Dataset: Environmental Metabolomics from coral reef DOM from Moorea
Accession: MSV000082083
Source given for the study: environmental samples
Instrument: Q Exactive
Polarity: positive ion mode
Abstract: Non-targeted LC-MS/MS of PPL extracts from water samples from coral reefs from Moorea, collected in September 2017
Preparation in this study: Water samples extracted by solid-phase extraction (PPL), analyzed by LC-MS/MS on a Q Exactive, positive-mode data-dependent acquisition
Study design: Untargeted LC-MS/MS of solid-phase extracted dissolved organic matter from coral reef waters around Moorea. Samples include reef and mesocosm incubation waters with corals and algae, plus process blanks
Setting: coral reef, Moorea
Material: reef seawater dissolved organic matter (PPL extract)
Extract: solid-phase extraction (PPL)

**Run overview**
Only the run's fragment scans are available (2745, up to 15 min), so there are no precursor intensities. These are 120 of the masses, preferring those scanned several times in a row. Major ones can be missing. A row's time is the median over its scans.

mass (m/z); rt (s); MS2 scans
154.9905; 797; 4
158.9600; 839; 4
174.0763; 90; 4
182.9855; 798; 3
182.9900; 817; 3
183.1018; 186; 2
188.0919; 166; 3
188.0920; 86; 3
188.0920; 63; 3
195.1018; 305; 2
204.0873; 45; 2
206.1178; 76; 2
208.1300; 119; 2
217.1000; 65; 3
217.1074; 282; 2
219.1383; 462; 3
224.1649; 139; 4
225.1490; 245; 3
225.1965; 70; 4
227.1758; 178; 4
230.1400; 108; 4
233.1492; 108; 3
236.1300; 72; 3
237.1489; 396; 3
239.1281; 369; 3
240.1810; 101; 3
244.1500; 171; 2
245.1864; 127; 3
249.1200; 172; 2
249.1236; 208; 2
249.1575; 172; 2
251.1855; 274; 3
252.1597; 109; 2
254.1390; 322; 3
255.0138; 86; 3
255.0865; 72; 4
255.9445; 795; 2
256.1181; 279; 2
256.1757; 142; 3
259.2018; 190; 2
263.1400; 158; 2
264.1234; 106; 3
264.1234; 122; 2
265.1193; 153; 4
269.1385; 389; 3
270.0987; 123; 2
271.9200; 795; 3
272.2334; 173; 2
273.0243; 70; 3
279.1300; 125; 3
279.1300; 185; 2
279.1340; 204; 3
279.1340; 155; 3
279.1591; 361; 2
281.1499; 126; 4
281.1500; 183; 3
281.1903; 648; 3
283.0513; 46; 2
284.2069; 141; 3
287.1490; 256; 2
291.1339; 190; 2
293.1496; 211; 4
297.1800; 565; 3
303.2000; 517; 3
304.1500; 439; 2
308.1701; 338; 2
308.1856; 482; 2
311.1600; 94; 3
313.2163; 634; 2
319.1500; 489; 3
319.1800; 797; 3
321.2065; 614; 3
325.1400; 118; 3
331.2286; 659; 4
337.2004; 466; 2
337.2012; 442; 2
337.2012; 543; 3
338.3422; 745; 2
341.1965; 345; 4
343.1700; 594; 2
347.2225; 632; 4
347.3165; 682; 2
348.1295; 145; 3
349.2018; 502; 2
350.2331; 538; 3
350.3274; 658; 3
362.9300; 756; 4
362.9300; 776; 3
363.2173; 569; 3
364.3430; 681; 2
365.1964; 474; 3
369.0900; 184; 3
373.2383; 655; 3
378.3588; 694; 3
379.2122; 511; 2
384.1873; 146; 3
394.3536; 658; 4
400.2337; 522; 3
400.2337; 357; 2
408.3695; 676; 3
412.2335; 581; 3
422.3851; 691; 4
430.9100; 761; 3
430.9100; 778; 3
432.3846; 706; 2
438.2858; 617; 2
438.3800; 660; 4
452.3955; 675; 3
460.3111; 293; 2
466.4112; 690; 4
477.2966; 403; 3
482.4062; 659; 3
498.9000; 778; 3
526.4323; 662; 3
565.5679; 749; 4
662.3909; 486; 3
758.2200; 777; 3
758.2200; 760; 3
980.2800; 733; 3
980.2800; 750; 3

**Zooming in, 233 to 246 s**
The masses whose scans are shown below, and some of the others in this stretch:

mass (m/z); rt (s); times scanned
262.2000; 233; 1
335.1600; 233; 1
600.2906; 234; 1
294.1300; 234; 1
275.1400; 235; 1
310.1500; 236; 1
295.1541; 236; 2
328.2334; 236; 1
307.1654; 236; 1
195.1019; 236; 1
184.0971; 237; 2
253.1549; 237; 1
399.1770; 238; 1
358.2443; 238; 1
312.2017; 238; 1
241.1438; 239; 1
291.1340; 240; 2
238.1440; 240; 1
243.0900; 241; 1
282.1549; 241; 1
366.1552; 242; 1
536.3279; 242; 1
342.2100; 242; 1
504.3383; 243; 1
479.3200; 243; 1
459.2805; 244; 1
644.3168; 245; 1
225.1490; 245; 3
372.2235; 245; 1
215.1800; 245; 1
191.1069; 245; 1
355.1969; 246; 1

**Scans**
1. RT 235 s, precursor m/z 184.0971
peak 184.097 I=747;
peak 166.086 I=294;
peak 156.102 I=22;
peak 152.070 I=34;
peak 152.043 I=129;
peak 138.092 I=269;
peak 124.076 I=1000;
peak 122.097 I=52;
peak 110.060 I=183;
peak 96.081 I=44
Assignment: Likely formula C9H13NO3 ([M+H]+, ion C9H14NO3+). Confidence 0.90.
Chance of each structure for C9H13NO3 [M+H]+:
  CC1(C)OC(=O)C2C(=O)NCCC21 (7%)
  O=C(O)CC12CCCN1C(=O)CC2 (in silico) (4%)
  something else (89%)
Assigned peaks:
  184.097: precursor
  166.086: C9H12NO2+ (H2O lost)
  138.092: C8H12NO+ (CH2O2 lost)
  124.076: C7H10NO+ (C2H4O2 lost)
  122.097: C8H12N+ (CH2O3 lost)
  110.060: C6H8NO+ (C3H6O2 lost)
  96.081: C6H10N+ (C3H4O3 lost)

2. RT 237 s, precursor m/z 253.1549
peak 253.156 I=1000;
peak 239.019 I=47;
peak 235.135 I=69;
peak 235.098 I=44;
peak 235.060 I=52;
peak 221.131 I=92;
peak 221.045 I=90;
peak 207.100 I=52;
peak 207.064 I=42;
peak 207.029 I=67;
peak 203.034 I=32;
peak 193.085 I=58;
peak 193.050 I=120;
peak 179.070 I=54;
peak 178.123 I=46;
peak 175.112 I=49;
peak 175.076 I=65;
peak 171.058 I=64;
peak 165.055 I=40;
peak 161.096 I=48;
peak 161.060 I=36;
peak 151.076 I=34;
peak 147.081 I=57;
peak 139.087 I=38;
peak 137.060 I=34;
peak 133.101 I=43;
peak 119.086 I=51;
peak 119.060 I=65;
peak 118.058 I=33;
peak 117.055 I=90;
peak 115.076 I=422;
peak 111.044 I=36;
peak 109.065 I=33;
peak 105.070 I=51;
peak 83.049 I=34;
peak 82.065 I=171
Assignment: Composition C13H21N2O3+; not identified further. Another ion of the same compound would help confirm this. Confidence 0.92.
Assigned peaks:
  253.156: precursor
  179.070: C10H11O3+ (C3H10N2 lost)
  178.123: C11H16NO+ (C2H5NO2 lost)
  175.112: C12H15O+ (CH6N2O2 lost)
  175.076: C11H11O2+
  165.055: C9H9O3+ (C4H12N2 lost)
  161.096: C11H13O+ (C2H8N2O2 lost)
  161.060: C10H9O2+
  151.076: C9H11O2+
  147.081: C10H11O+
  139.087: C7H11N2O+
  137.060: C8H9O2+
  133.101: C10H13+
  119.086: C9H11+
  119.060: C7H7N2+
  117.055: C5H9O3+
  115.076: C6H11O2+
  111.044: C6H7O2+
  109.065: C7H9O+
  105.070: C8H9+
  83.049: C5H7O+
  82.065: C5H8N+

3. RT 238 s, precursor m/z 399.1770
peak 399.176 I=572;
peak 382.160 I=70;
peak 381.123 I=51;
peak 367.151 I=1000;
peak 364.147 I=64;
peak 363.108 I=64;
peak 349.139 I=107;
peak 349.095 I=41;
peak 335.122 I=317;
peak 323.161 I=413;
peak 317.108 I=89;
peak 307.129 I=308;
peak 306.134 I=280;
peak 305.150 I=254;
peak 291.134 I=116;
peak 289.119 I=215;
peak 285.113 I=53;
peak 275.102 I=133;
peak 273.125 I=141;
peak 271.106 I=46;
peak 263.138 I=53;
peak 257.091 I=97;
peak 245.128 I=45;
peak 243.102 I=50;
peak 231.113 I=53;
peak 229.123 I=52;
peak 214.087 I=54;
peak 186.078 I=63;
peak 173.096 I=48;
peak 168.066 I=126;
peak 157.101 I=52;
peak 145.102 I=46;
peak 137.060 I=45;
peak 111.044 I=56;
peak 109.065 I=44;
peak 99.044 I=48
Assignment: Likely formula C18H26N2O8 ([M+H]+, ion C18H27N2O8+). Confidence 0.96.
Assigned peaks:
  399.176: precursor
  367.151: C17H23N2O7+ (CH4O lost)
  323.161: C16H23N2O5+ (C2H4O3 lost)
  307.129: C15H19N2O5+ (C3H8O3 lost)
  306.134: C16H20NO5+ (C2H7NO3 lost)
  305.150: C16H21N2O4+ (C2H6O4 lost)
  291.134: C15H19N2O4+
  289.119: C15H17N2O4+
  285.113: C17H17O4+
  243.102: C15H15O3+
  231.113: C13H15N2O2+
  229.123: C15H17O2+
  214.087: C13H12NO2+
  173.096: C12H13O+
  168.066: C8H10NO3+
  157.101: C12H13+
  137.060: C8H9O2+
  111.044: C6H7O2+
  109.065: C7H9O+
  99.044: C5H7O2+

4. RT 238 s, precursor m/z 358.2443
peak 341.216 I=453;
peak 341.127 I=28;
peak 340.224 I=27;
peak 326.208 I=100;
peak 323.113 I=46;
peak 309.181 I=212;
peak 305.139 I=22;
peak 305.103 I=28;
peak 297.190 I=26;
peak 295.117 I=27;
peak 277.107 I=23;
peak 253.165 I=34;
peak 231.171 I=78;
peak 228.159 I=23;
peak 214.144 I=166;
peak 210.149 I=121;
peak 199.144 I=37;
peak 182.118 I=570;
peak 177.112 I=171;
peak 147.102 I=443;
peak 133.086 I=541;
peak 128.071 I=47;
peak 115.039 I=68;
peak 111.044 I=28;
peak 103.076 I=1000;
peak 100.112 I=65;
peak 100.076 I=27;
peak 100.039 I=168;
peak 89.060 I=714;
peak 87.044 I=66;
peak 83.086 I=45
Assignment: Tentative composition C15H36NO8+. Confidence 0.79.
Assigned peaks:
  210.149: C12H20NO2+
  182.118: C10H16NO2+
  177.112: C8H17O4+
  147.102: C7H15O3+
  133.086: C6H13O3+
  115.039: C5H7O3+
  103.076: C5H11O2+
  89.060: C4H9O2+
  87.044: C4H7O2+
  83.086: C6H11+

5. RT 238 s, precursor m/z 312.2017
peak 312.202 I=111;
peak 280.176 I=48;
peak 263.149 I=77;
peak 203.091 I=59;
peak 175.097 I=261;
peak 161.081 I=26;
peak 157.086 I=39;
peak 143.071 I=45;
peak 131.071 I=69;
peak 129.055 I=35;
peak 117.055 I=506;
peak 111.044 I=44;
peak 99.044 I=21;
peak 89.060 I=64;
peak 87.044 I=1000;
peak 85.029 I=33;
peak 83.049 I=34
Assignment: Likely formula C13H26O7 ([M+NH4]+, ion C13H30NO7+). Confidence 0.90.
Assigned peaks:
  312.202: precursor
  280.176: C12H26NO6+ (CH4O lost)
  263.149: C12H23O6+
  143.071: C7H11O3+
  131.071: C6H11O3+
  117.055: C5H9O3+
  111.044: C6H7O2+
  89.060: C4H9O2+
  87.044: C4H7O2+

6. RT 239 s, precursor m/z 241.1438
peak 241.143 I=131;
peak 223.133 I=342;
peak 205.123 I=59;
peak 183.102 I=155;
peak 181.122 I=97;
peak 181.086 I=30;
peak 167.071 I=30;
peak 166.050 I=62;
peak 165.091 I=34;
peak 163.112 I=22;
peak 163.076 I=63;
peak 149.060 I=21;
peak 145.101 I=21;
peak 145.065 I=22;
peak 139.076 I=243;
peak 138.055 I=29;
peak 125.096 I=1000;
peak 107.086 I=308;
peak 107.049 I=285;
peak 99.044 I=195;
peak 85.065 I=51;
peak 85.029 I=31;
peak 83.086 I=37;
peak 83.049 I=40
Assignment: Likely formula C13H20O4 ([M+H]+, ion C13H21O4+). Confidence 0.85.
Assigned peaks:
  241.143: precursor
  223.133: C13H19O3+ (H2O lost)
  205.123: C13H17O2+ (2 H2O lost)
  183.102: C10H15O3+ (C3H6O lost)
  181.122: C11H17O2+ (C2H4O2 lost)
  163.076: C10H11O2+
  139.076: C8H11O2+
  125.096: C8H13O+
  107.086: C8H11+
  107.049: C7H7O+
  99.044: C5H7O2+
  85.065: C5H9O+

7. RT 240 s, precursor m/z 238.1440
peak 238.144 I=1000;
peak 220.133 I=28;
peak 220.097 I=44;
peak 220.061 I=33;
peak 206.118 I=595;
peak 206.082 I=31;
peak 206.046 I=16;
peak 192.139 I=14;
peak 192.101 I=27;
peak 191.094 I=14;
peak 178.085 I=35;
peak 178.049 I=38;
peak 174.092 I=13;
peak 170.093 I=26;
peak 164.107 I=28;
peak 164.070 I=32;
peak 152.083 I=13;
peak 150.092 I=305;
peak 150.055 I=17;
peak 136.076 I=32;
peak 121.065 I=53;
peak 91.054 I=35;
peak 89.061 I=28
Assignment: Composition C13H20NO3+; not identified further. Confidence 0.99.
Assigned peaks:
  238.144: precursor
  206.118: C12H16NO2+ (CH4O lost)
  164.107: C10H14NO+ (C3H6O2 lost)
  164.070: C9H10NO2+ (C4H10O lost)
  150.092: C9H12NO+ (C4H8O2 lost)
  136.076: C8H10NO+
  121.065: C8H9O+
  91.054: C7H7+

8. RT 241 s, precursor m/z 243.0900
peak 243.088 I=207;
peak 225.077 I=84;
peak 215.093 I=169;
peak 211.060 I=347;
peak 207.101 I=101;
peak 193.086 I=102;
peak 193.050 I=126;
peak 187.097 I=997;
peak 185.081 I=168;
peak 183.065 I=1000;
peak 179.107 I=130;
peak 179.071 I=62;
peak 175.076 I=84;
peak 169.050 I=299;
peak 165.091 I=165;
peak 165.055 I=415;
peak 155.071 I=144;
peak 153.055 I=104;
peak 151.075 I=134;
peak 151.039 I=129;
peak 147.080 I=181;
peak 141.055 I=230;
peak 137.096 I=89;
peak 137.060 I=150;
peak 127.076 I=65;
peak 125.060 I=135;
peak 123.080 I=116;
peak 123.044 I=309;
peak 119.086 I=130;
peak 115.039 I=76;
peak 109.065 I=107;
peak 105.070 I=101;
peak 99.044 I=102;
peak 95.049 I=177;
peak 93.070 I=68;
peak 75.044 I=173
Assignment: By mass alone: 165.091 C10H13O2+, 151.075 C9H11O2+, 137.096 C9H13O+, 137.060 C8H9O2+, 127.076 C7H11O2+, 125.060 C7H9O2+, 123.080 C8H11O+, 123.044 C7H7O2+, 119.086 C9H11+, 109.065 C7H9O+, 105.070 C8H9+, 99.044 C5H7O2+, 95.049 C6H7O+, 93.070 C7H9+, 75.044 C3H7O2+.

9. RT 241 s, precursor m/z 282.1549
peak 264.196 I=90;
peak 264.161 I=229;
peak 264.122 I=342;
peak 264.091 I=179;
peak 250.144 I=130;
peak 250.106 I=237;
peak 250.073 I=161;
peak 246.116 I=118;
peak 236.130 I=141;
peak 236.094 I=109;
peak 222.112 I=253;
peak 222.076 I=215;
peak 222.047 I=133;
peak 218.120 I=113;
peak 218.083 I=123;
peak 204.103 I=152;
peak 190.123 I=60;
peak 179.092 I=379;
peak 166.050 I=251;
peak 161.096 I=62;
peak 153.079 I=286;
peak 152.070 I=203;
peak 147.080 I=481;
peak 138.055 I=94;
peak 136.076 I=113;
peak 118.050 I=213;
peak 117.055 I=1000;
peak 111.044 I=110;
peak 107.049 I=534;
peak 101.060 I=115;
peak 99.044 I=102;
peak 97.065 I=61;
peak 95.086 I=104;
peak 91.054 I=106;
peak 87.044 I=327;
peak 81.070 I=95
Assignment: Formula candidates: C11H24NO7+, score 0.38. By mass alone: 118.050 C4H8NO3+, 117.055 C5H9O3+, 101.060 C5H9O2+, 87.044 C4H7O2+, 81.070 C6H9+.

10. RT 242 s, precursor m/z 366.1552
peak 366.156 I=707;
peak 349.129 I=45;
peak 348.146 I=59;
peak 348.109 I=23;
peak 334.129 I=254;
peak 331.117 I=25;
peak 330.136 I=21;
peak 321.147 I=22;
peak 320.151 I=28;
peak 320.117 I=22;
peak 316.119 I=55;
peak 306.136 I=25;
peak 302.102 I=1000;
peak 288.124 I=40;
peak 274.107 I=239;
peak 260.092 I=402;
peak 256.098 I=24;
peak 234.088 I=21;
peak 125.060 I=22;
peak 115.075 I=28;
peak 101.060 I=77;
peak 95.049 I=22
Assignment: Likely formula C18H23NO7 ([M+H]+, ion C18H24NO7+). Confidence 0.85.
Assigned peaks:
  366.156: precursor
  349.129: C18H21O7+ (NH3 lost)
  334.129: C17H20NO6+ (CH4O lost)
  316.119: C17H18NO5+
  302.102: C16H16NO5+
  274.107: C15H16NO4+ (C3H8O3 lost)
  260.092: C14H14NO4+
  101.060: C5H9O2+

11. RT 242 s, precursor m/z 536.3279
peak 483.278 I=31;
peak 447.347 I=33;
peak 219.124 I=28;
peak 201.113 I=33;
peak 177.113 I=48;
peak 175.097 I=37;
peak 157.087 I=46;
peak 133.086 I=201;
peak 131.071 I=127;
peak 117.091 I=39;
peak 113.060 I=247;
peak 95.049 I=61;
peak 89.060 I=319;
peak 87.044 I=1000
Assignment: Likely formula C22H46O13 ([M+NH4]+, ion C22H50NO13+). Confidence 0.84. Likely class: Organooxygen compounds.
Assigned peaks:
  177.113: C8H17O4+
  157.087: C8H13O3+
  133.086: C6H13O3+
  131.071: C6H11O3+
  113.060: C6H9O2+
  95.049: C6H7O+
  89.060: C4H9O2+
  87.044: C4H7O2+

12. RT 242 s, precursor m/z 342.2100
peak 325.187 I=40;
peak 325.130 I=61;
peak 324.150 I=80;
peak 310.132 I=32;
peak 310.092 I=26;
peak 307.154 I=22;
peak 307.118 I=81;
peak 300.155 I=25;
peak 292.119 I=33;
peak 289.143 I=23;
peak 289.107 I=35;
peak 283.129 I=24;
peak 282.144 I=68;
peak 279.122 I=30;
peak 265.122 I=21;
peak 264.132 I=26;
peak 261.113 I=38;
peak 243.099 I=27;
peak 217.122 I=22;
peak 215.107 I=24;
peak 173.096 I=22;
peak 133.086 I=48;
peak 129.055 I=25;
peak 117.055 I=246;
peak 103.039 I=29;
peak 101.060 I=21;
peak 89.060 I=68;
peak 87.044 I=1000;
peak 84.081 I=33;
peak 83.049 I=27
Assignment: Formula candidates: C18H32NO3S+, score 0.69. The first would be C18H31NO3S as [M+H]+. Under C18H32NO3S+: fragments: 117.055 C5H9O3+, 87.044 C4H7O2+.

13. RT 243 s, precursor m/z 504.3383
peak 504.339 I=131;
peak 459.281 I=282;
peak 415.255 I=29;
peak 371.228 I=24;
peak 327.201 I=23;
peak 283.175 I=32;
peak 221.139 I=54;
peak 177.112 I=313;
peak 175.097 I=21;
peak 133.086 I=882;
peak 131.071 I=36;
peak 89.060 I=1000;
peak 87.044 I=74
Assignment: [M+NH4]+ of C22H46O11; best candidate, uncertain: CCOCCOCCOCCOCCOCCOCCOCCOCCOCCOCCO. Confidence 0.64. Likely class: Organooxygen compounds.
Chance of each structure for C22H46O11 [M+NH4]+:
  CCOCCOCCOCCOCCOCCOCCOCCOCCOCCOCCO (64%)
  OCCOCCOCCOCCOCCCCOCCOCCOCCOCCOCCO (3%)
  something else (33%)
Assigned peaks:
  504.339: precursor
  459.281: C20H43O11+ (C2H7N lost)
  221.139: C10H21O5+
  177.112: C8H17O4+
  133.086: C6H13O3+
  89.060: C4H9O2+
  87.044: C4H7O2+

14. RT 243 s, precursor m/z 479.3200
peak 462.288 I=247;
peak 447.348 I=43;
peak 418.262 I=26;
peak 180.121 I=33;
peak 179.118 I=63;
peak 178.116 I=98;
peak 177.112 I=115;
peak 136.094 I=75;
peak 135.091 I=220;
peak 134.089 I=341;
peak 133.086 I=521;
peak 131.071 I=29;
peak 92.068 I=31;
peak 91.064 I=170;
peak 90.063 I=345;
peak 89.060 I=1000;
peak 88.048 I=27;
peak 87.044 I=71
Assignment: By mass alone: 133.086 C6H13O3+, 89.060 C4H9O2+, 87.044 C4H7O2+.

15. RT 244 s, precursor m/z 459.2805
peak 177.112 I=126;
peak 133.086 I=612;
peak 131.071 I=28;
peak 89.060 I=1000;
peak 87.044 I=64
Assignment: C20H42O11, seen as [M+H]+; assigned to decaethylene glycol, OCCOCCOCCOCCOCCOCCOCCOCCOCCOCCO. Confidence 0.92. Likely class: Organooxygen compounds.
Chance of each structure for C20H42O11 [M+H]+:
  decaethylene glycol, OCCOCCOCCOCCOCCOCCOCCOCCOCCOCCO (92%)
  something else (8%)
Assigned peaks:
  177.112: C8H17O4+ from *CCOCCOCCOCCO
  133.086: C6H13O3+ from *CCOCCOCCO
  89.060: C4H9O2+ from *CCOCCO
  87.044: C4H7O2+

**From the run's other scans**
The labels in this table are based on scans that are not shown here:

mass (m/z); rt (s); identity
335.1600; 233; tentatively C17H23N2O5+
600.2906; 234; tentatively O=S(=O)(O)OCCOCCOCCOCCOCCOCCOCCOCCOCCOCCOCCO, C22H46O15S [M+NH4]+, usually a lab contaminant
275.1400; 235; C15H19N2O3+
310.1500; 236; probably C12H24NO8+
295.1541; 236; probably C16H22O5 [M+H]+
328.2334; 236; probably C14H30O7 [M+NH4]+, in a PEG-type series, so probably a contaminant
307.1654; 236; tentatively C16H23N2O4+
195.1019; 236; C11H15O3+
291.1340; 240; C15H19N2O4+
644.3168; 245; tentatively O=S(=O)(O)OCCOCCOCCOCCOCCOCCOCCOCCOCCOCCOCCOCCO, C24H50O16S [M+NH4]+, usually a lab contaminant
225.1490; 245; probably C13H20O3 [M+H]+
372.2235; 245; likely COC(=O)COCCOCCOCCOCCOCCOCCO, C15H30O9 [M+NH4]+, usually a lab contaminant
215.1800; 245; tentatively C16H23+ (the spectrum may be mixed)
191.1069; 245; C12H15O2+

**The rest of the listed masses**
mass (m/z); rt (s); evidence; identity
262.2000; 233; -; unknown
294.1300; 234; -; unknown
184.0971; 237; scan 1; probably C9H13NO3 [M+H]+
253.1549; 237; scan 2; probably C13H21N2O3+
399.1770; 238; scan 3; probably C18H26N2O8 [M+H]+
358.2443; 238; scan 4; tentatively C15H36NO8+, in a PEG-type series, so probably a contaminant
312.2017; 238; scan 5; probably C13H26O7 [M+NH4]+
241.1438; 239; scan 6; probably C13H20O4 [M+H]+
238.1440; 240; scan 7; C13H20NO3+
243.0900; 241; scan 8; unknown
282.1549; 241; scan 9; unknown
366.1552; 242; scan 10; probably C18H23NO7 [M+H]+
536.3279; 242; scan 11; probably C22H46O13 [M+NH4]+
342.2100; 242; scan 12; unknown
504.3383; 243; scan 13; tentatively CCOCCOCCOCCOCCOCCOCCOCCOCCOCCOCCO, C22H46O11 [M+NH4]+, usually a lab contaminant
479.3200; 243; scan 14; unknown
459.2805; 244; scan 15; decaethylene glycol, C20H42O11 [M+H]+, usually a lab contaminant
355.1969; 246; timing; probably [M+H]+ of the molecule that gives 372.2235 (likely COC(=O)COCCOCCOCCOCCOCCOCCO), usually a lab contaminant

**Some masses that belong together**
- At 245 s, 2 masses probably come from one molecule, likely COC(=O)COCCOCCOCCOCCOCCOCCO (C15H30O9), usually a lab contaminant: 372.2235 [M+NH4]+ and 355.1969 [M+H]+.